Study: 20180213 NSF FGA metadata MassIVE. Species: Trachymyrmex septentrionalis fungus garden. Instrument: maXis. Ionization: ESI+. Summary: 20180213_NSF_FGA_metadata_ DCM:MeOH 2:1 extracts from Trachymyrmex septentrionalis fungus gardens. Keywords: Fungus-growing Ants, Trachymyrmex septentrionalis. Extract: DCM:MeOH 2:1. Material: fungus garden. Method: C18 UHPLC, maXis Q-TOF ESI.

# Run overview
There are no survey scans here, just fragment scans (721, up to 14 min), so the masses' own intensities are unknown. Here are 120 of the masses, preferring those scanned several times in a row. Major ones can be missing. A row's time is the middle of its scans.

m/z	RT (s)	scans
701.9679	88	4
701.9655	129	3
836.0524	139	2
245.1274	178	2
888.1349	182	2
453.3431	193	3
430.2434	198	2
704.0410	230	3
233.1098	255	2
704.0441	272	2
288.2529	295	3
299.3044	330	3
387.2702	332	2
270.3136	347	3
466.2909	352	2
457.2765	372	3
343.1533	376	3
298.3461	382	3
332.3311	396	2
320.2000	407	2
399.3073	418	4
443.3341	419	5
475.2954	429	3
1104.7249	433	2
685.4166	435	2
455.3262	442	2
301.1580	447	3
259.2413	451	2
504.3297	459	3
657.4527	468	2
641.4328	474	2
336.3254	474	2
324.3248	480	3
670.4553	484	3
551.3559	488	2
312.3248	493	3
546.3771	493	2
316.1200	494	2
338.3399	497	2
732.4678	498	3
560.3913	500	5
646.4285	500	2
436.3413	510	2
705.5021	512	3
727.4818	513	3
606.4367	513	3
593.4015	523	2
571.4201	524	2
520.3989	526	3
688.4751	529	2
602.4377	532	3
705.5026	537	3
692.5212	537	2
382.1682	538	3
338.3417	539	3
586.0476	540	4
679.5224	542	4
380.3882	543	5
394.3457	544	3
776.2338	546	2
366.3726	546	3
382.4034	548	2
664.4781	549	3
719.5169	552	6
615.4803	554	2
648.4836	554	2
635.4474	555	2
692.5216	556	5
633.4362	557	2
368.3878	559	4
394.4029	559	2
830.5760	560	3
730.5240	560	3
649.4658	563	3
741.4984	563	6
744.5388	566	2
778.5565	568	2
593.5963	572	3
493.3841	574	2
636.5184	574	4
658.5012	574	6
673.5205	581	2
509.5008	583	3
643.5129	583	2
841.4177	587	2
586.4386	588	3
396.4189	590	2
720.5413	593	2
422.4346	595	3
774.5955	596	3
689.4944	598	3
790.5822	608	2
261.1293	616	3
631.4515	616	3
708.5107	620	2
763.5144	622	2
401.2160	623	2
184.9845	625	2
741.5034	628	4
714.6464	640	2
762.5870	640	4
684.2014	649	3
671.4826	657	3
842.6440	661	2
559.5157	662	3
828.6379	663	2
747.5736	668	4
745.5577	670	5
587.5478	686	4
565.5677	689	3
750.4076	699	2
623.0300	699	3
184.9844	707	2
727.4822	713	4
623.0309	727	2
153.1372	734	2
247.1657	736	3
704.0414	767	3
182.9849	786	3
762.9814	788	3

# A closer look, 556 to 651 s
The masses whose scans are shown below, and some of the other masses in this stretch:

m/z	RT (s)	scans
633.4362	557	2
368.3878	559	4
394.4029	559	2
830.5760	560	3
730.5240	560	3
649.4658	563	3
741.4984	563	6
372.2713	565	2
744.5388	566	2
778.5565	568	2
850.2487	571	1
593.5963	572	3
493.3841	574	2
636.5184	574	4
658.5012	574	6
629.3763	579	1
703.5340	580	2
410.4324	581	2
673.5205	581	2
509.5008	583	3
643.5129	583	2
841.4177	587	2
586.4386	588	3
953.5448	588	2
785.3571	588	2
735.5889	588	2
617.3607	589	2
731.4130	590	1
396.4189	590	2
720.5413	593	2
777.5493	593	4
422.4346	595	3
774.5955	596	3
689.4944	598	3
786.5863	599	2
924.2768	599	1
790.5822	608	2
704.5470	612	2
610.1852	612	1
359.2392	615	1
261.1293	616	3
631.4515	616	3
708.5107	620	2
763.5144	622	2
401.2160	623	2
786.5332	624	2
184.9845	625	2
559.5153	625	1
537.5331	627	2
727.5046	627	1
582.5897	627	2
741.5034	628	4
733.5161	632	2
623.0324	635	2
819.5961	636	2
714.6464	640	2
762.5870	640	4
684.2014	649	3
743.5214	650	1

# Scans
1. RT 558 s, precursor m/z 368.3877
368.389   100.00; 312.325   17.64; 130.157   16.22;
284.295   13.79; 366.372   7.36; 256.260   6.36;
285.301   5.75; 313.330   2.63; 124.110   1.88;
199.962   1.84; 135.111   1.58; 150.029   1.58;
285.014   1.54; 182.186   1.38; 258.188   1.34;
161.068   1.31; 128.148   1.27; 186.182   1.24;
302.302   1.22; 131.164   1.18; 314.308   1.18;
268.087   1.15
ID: C24H50NO+; most likely C24H49NO as [M+H]+. No structure assigned. A better scan would help confirm this. Confidence 0.75.
Ranked candidates for C24H49NO [M+H]+:
  N-hexyloctadecanamide, CCCCCCCCCCCCCCCCCC(=O)NCCCCCC 30%
  N-butylicosanamide, CCCCCCCCCCCCCCCCCCCC(=O)NCCCC 4%
  N-(3,3-dimethylbutyl)octadecanamide, CCCCCCCCCCCCCCCCCC(=O)NCCC(C)(C)C 3%
  not listed 63%
Fragment ions:
  284.295 = C18H38NO+ (loss of C6H12)
  312.325 = C20H42NO+ (loss of C4H8)
  368.389 = C24H50NO+ precursor

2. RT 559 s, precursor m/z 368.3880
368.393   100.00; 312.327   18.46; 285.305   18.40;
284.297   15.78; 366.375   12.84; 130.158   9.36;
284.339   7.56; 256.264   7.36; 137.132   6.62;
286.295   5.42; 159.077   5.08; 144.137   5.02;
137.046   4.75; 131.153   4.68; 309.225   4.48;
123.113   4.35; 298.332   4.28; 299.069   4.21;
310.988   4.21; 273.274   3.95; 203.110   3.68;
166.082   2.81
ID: Neutral losses: C4H8 to 312.327. Low-mass fragments fit 137.132 C10H17+, 131.153 C7H19N2+, 130.158 C8H20N+. No confident formula. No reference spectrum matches.

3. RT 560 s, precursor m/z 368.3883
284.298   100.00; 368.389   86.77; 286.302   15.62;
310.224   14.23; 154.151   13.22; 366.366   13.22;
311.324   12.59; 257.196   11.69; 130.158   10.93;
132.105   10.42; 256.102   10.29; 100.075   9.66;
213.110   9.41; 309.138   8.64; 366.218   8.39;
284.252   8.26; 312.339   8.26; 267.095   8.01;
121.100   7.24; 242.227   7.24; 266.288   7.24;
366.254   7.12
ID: The ion is C24H50NO+. A better scan would help confirm this. Some main peaks are unassigned, so the spectrum may be mixed.

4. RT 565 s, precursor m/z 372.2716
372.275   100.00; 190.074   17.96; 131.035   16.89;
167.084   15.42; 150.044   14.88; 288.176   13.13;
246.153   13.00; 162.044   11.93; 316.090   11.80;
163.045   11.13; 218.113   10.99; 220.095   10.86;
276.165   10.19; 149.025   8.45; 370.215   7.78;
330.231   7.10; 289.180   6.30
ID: Tentative composition C24H38NS+. A better scan would help confirm this.

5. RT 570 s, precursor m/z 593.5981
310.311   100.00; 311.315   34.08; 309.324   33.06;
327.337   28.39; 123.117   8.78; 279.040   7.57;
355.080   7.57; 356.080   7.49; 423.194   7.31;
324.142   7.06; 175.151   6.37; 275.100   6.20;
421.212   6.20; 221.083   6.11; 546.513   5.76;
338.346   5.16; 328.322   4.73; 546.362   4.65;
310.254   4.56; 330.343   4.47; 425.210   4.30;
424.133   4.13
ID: [M+H]+ of C38H76N2O2; probably CCCCCCCCCCCCCCCCCC(=O)NCCNC(=O)CCCCCCCCCCCCCCCCC or a near isomer. Confidence 0.72. Likely class: Fatty Acyls.
Fragment ions:
  123.117 = C9H15+
  309.324 = C20H41N2+
  310.311 = C20H40NO+
  327.337 = C20H43N2O+
  328.322 = C20H42NO2+

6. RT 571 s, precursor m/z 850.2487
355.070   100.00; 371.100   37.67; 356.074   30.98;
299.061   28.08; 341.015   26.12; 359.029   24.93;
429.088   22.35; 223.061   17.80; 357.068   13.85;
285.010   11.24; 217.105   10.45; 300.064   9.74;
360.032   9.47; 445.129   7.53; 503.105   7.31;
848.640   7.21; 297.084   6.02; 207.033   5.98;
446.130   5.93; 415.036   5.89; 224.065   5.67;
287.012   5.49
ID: Likely siloxane background ion. Confidence 0.95.

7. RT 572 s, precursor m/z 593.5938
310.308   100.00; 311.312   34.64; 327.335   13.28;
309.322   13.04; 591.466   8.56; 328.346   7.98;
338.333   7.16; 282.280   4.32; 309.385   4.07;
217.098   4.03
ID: [M+H]+ of C38H76N2O2; probably CCCCCCCCCCCCCCCCCC(=O)NCCNC(=O)CCCCCCCCCCCCCCCCC or a near isomer. Confidence 0.72. Likely class: Fatty Acyls.
Fragment ions:
  282.280 = C18H36NO+
  310.308 = C20H40NO+
  327.335 = C20H43N2O+

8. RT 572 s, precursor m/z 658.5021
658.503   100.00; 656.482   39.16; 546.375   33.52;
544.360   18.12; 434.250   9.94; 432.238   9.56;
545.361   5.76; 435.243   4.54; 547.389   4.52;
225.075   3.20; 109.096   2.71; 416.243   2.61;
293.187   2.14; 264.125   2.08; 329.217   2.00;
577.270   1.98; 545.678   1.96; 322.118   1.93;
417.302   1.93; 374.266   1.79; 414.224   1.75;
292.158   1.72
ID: Formula candidates: C40H68NO6+, score 0.29. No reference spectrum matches.

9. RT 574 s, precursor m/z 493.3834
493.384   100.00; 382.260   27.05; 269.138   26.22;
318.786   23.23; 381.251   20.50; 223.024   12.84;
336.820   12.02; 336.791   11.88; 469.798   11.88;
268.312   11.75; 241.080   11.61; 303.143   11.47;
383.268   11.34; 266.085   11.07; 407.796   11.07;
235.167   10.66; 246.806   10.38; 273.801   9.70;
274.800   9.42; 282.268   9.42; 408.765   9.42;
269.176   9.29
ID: Tentative composition C28H54NaO5+. A better scan would help confirm this. Some main peaks are unassigned, so the spectrum may be mixed.

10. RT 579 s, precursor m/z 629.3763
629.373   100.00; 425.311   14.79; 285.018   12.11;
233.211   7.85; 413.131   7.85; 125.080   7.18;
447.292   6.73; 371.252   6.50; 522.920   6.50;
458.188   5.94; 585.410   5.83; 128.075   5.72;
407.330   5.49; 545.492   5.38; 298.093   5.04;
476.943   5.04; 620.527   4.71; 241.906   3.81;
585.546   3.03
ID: Tentative composition C38H55NaO4P+. Another ion of the same compound would help confirm this.

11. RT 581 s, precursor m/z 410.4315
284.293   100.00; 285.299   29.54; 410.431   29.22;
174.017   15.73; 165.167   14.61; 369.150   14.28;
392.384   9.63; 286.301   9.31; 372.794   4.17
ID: The ion is C27H56NO+. A better scan would help confirm this. Confidence 0.95.
Ranked candidates for C27H55NO [M+H]+:
  N-(7-methyloctyl)octadecanamide, CCCCCCCCCCCCCCCCCC(=O)NCCCCCCC(C)C 7%
  N-nonyloctadecanamide, CCCCCCCCCCCCCCCCCC(=O)NCCCCCCCCC 5%
  not listed 88%
Fragment ions:
  284.293 = C18H38NO+
  410.431 = C27H56NO+ precursor

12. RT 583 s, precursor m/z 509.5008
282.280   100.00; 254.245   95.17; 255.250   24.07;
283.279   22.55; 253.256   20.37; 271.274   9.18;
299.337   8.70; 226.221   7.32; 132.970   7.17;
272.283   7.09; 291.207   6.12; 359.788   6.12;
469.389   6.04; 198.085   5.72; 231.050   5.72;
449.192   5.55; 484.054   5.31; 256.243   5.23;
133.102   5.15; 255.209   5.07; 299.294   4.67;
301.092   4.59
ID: Tentatively N-[2-(tetradecanoylamino)ethyl]hexadecanamide, CCCCCCCCCCCCCCCC(=O)NCCNC(=O)CCCCCCCCCCCCC or a related isomer (C32H64N2O2, [M+H]+). A better scan would help confirm this. Confidence 0.70.
Fragment ions:
  133.102 = C10H13+
  254.245 = C16H32NO+
  255.209 = C19H27+
  271.274 = C16H35N2O+
  282.280 = C18H36NO+
  299.294 = C19H39O2+

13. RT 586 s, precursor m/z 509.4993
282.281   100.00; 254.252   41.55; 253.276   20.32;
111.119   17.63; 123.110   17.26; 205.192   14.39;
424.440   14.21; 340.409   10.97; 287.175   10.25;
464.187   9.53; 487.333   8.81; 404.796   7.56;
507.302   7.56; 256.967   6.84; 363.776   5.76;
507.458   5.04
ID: C32H65N2O2+; most likely C32H64N2O2 as [M+H]+. No structure assigned. A better scan would help confirm this. Confidence 0.78.
Ranked candidates for C32H64N2O2 [M+H]+:
  N-[2-(tetradecanoylamino)ethyl]hexadecanamide, CCCCCCCCCCCCCCCC(=O)NCCNC(=O)CCCCCCCCCCCCC 41%
  not listed 59%
Fragment ions:
  205.192 = C10H25N2O2+
  282.281 = C18H36NO+

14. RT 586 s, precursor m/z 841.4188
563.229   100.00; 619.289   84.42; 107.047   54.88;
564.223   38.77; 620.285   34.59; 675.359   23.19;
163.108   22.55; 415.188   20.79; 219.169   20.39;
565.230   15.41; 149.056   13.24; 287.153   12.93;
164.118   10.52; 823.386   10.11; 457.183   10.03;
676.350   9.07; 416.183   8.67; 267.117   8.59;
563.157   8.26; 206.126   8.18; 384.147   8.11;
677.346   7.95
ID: Tentatively CC(C)(C)c1cc(CCC(=O)OCC(COC(=O)CCc2ccc(O)cc2)(COC(=O)CCc2ccc(O)cc2)COC(=O)CCc2ccc(O)cc2)cc(C(C)(C)C)c1O (C49H60O12, [M+H]+). Confidence 0.60. Likely class: Carboxylic acids and derivatives.
Ranked candidates for C49H60O12 [M+H]+:
  CC(C)(C)c1cc(CCC(=O)OCC(COC(=O)CCc2ccc(O)cc2)(COC(=O)CCc2ccc(O)cc2)COC(=O)CCc2ccc(O)cc2)cc(C(C)(C)C)c1O 60%
  not listed 40%
Fragment ions:
  267.117 = C21H15+
  415.188 = C27H27O4+
  457.183 = C25H29O8+
  563.157 = C30H27O11+
  563.229 = C32H35O9+
  565.230 = C28H37O12+
  619.289 = C36H43O9+

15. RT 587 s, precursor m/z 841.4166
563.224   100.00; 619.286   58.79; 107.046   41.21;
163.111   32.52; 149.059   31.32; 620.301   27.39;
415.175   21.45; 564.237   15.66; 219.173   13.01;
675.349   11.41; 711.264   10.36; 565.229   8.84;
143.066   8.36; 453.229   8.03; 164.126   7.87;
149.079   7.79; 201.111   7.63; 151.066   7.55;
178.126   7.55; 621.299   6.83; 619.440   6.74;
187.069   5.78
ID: Tentatively CC(C)(C)c1cc(CCC(=O)OCC(COC(=O)CCc2ccc(O)cc2)(COC(=O)CCc2ccc(O)cc2)COC(=O)CCc2ccc(O)cc2)cc(C(C)(C)C)c1O (C49H60O12, [M+H]+). Confidence 0.61. Likely class: Carboxylic acids and derivatives.
Ranked candidates for C49H60O12 [M+H]+:
  CC(C)(C)c1cc(CCC(=O)OCC(COC(=O)CCc2ccc(O)cc2)(COC(=O)CCc2ccc(O)cc2)COC(=O)CCc2ccc(O)cc2)cc(C(C)(C)C)c1O 61%
  not listed 39%
Fragment ions:
  149.059 = C9H9O2+
  149.079 = C6H13O4+
  163.111 = C11H15O+
  201.111 = C10H17O4+
  219.173 = C15H23O+
  415.175 = C23H27O7+
  563.224 = C32H35O9+
  619.286 = C36H43O9+
  621.299 = C36H45O9+

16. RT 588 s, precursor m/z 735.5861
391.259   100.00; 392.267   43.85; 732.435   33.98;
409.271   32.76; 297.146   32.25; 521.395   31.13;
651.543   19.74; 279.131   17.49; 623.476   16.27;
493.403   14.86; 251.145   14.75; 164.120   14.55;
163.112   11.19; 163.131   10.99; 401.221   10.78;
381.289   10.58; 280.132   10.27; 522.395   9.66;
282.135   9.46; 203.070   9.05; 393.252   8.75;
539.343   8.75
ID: Tentative composition C43H79N2O7+. Confidence 0.57.
Fragment ions:
  163.112 = C11H15O+
  203.070 = C12H11O3+
  279.131 = C14H19N2O4+
  280.132 = C18H18NO2+
  381.289 = C25H37N2O+
  391.259 = C22H35N2O4+
  393.252 = C25H33N2O2+
  409.271 = C22H37N2O5+
  521.395 = C30H53N2O5+
  651.543 = C42H71N2O3+

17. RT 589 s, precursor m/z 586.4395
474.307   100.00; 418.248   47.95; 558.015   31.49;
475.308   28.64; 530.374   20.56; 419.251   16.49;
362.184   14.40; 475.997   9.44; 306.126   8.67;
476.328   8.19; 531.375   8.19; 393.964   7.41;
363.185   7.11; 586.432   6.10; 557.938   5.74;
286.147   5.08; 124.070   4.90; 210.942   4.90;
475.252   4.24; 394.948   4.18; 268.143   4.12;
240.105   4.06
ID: Tentative composition C36H61NO3P+. A better scan would help confirm this. Some main peaks are unassigned, so the spectrum may be mixed.

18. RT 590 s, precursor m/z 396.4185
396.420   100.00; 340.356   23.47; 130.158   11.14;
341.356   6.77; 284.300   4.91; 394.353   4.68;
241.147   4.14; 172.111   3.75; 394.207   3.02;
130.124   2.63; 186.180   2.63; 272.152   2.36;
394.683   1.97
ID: Tentative composition C26H54NO+. A better scan would help confirm this.

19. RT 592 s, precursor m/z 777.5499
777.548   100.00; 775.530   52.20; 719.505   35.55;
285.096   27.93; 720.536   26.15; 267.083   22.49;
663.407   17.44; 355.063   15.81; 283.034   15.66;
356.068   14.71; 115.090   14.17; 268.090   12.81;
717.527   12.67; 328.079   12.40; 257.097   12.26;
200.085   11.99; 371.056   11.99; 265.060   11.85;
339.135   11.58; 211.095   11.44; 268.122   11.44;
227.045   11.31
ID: Neutral losses: C2H4O2 to 717.527. No confident formula. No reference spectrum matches.

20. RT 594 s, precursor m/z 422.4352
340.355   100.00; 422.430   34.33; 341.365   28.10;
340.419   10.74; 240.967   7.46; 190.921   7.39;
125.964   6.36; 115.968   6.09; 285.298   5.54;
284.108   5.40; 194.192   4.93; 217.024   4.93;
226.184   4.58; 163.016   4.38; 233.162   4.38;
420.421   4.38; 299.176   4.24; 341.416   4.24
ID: Tentative composition C28H56NO+. Confidence 0.89.
Ranked candidates for C28H55NO [M+H]+:
  N-cyclohexyldocosanamide, CCCCCCCCCCCCCCCCCCCCCC(=O)NC1CCCCC1 36%
  not listed 64%
Fragment ions:
  340.355 = C22H46NO+ (loss of C6H10)
  422.430 = C28H56NO+ precursor

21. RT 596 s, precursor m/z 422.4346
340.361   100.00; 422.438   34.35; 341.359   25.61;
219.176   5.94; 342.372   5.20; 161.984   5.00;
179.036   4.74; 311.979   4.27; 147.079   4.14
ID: Tentative composition C28H56NO+. A better scan would help confirm this. Some main peaks are unassigned, so the spectrum may be mixed.

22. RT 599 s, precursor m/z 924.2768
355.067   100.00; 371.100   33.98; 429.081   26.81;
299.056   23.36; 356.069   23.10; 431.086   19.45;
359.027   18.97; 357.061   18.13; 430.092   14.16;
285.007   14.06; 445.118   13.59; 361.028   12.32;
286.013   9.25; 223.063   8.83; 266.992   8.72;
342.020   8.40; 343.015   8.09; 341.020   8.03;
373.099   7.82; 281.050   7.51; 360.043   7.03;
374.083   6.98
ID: Likely siloxane background ion. A better scan would help confirm this. Confidence 0.88.

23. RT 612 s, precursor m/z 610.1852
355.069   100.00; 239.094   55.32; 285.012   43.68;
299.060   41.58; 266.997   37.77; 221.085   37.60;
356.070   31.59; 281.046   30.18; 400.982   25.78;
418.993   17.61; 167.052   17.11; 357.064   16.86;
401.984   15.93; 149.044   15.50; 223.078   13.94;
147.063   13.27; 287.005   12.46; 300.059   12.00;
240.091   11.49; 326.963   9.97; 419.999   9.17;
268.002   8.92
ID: Likely siloxane background ion. A better scan would help confirm this. Confidence 0.93.

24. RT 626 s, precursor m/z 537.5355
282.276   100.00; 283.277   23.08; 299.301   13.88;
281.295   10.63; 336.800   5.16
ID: Tentatively N-[2-(hexadecanoylamino)ethyl]hexadecanamide, CCCCCCCCCCCCCCCC(=O)NCCNC(=O)CCCCCCCCCCCCCCC or a related isomer (C34H68N2O2, [M+H]+). Confidence 0.59. Likely class: Fatty Acyls.
Fragment ions:
  281.295 = C18H37N2+
  282.276 = C18H36NO+

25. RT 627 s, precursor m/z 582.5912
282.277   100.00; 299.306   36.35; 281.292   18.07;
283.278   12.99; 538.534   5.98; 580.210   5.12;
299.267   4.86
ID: Tentatively N-[2-(hexadecanoylamino)ethyl]octadecanamide, CCCCCCCCCCCCCCCCCC(=O)NCCNC(=O)CCCCCCCCCCCCCCC or a related isomer (C36H72N2O2, [M+NH4]+). A better scan would help confirm this. Confidence 0.52.
Fragment ions:
  281.292 = C18H37N2+
  282.277 = C18H36NO+
  299.267 = C17H35N2O2+
  299.306 = C18H39N2O+

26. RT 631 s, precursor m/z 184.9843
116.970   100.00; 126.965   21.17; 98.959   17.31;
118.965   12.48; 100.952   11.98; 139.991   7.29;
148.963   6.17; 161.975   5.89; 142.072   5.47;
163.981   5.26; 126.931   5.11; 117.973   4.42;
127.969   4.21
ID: Likely inorganic or metal-containing ion. Confidence 0.80.

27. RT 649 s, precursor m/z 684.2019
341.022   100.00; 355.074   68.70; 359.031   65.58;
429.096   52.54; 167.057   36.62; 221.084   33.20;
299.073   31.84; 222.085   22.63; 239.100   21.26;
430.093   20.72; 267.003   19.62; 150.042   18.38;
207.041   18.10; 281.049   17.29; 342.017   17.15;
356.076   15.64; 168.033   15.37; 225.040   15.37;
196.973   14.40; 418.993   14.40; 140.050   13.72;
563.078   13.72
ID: Likely siloxane background ion. A better scan would help confirm this. Confidence 0.93.

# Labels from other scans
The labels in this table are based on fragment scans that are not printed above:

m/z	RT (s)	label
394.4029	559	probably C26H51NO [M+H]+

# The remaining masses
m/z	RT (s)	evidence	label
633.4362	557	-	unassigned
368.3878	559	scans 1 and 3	probably C24H49NO [M+H]+
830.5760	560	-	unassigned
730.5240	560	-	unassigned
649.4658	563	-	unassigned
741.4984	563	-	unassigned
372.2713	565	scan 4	tentatively C24H38NS+
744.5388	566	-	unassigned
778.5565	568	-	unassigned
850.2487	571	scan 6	probably a siloxane background ion
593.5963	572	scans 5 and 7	likely CCCCCCCCCCCCCCCCCC(=O)NCCNC(=O)CCCCCCCCCCCCCCCCC or an isomer, C38H76N2O2 [M+H]+, usually a lab contaminant
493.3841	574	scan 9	tentatively C28H54NaO5+ (the spectrum may be mixed)
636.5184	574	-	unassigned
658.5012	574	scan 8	unassigned
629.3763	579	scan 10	tentatively C38H55NaO4P+
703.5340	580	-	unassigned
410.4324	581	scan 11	probably C27H56NO+
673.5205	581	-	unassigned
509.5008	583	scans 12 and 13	tentatively N-[2-(tetradecanoylamino)ethyl]hexadecanamide or an isomer, C32H64N2O2 [M+H]+, usually a lab contaminant
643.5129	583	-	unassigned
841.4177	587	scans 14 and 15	tentatively CC(C)(C)c1cc(CCC(=O)OCC(COC(=O)CCc2ccc(O)cc2)(COC(=O)CCc2ccc(O)cc2)COC(=O)CCc2ccc(O)cc2)cc(C(C)(C)C)c1O, C49H60O12 [M+H]+, usually a lab contaminant
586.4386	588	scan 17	tentatively C36H61NO3P+ (the spectrum may be mixed)
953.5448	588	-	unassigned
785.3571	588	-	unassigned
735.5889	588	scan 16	tentatively C43H79N2O7+
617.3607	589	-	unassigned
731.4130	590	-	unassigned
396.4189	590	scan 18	tentatively C26H54NO+
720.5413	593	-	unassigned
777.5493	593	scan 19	unassigned
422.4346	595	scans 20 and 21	tentatively C28H56NO+
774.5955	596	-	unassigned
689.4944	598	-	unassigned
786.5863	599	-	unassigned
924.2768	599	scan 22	probably a siloxane background ion
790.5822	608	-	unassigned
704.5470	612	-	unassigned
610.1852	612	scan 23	probably a siloxane background ion
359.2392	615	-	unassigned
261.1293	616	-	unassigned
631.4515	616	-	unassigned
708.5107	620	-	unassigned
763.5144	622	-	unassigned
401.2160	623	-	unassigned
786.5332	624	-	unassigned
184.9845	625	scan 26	probably an inorganic or metal-containing ion
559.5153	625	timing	probably [M+Na]+ of the molecule that gives 537.5331 (tentatively N-[2-(hexadecanoylamino)ethyl]hexadecanamide or an isomer), usually a lab contaminant
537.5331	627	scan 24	tentatively N-[2-(hexadecanoylamino)ethyl]hexadecanamide or an isomer, C34H68N2O2 [M+H]+, usually a lab contaminant
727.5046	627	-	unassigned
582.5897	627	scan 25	tentatively N-[2-(hexadecanoylamino)ethyl]octadecanamide or an isomer, C36H72N2O2 [M+NH4]+, usually a lab contaminant
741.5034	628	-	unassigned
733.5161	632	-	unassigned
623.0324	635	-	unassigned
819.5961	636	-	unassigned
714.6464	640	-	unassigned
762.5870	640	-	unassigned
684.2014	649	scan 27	probably a siloxane background ion
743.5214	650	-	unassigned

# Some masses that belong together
- At 627 s, 2 masses probably come from one molecule, tentatively N-[2-(hexadecanoylamino)ethyl]hexadecanamide or an isomer (C34H68N2O2), usually a lab contaminant: 537.5331 [M+H]+ and 559.5153 [M+Na]+.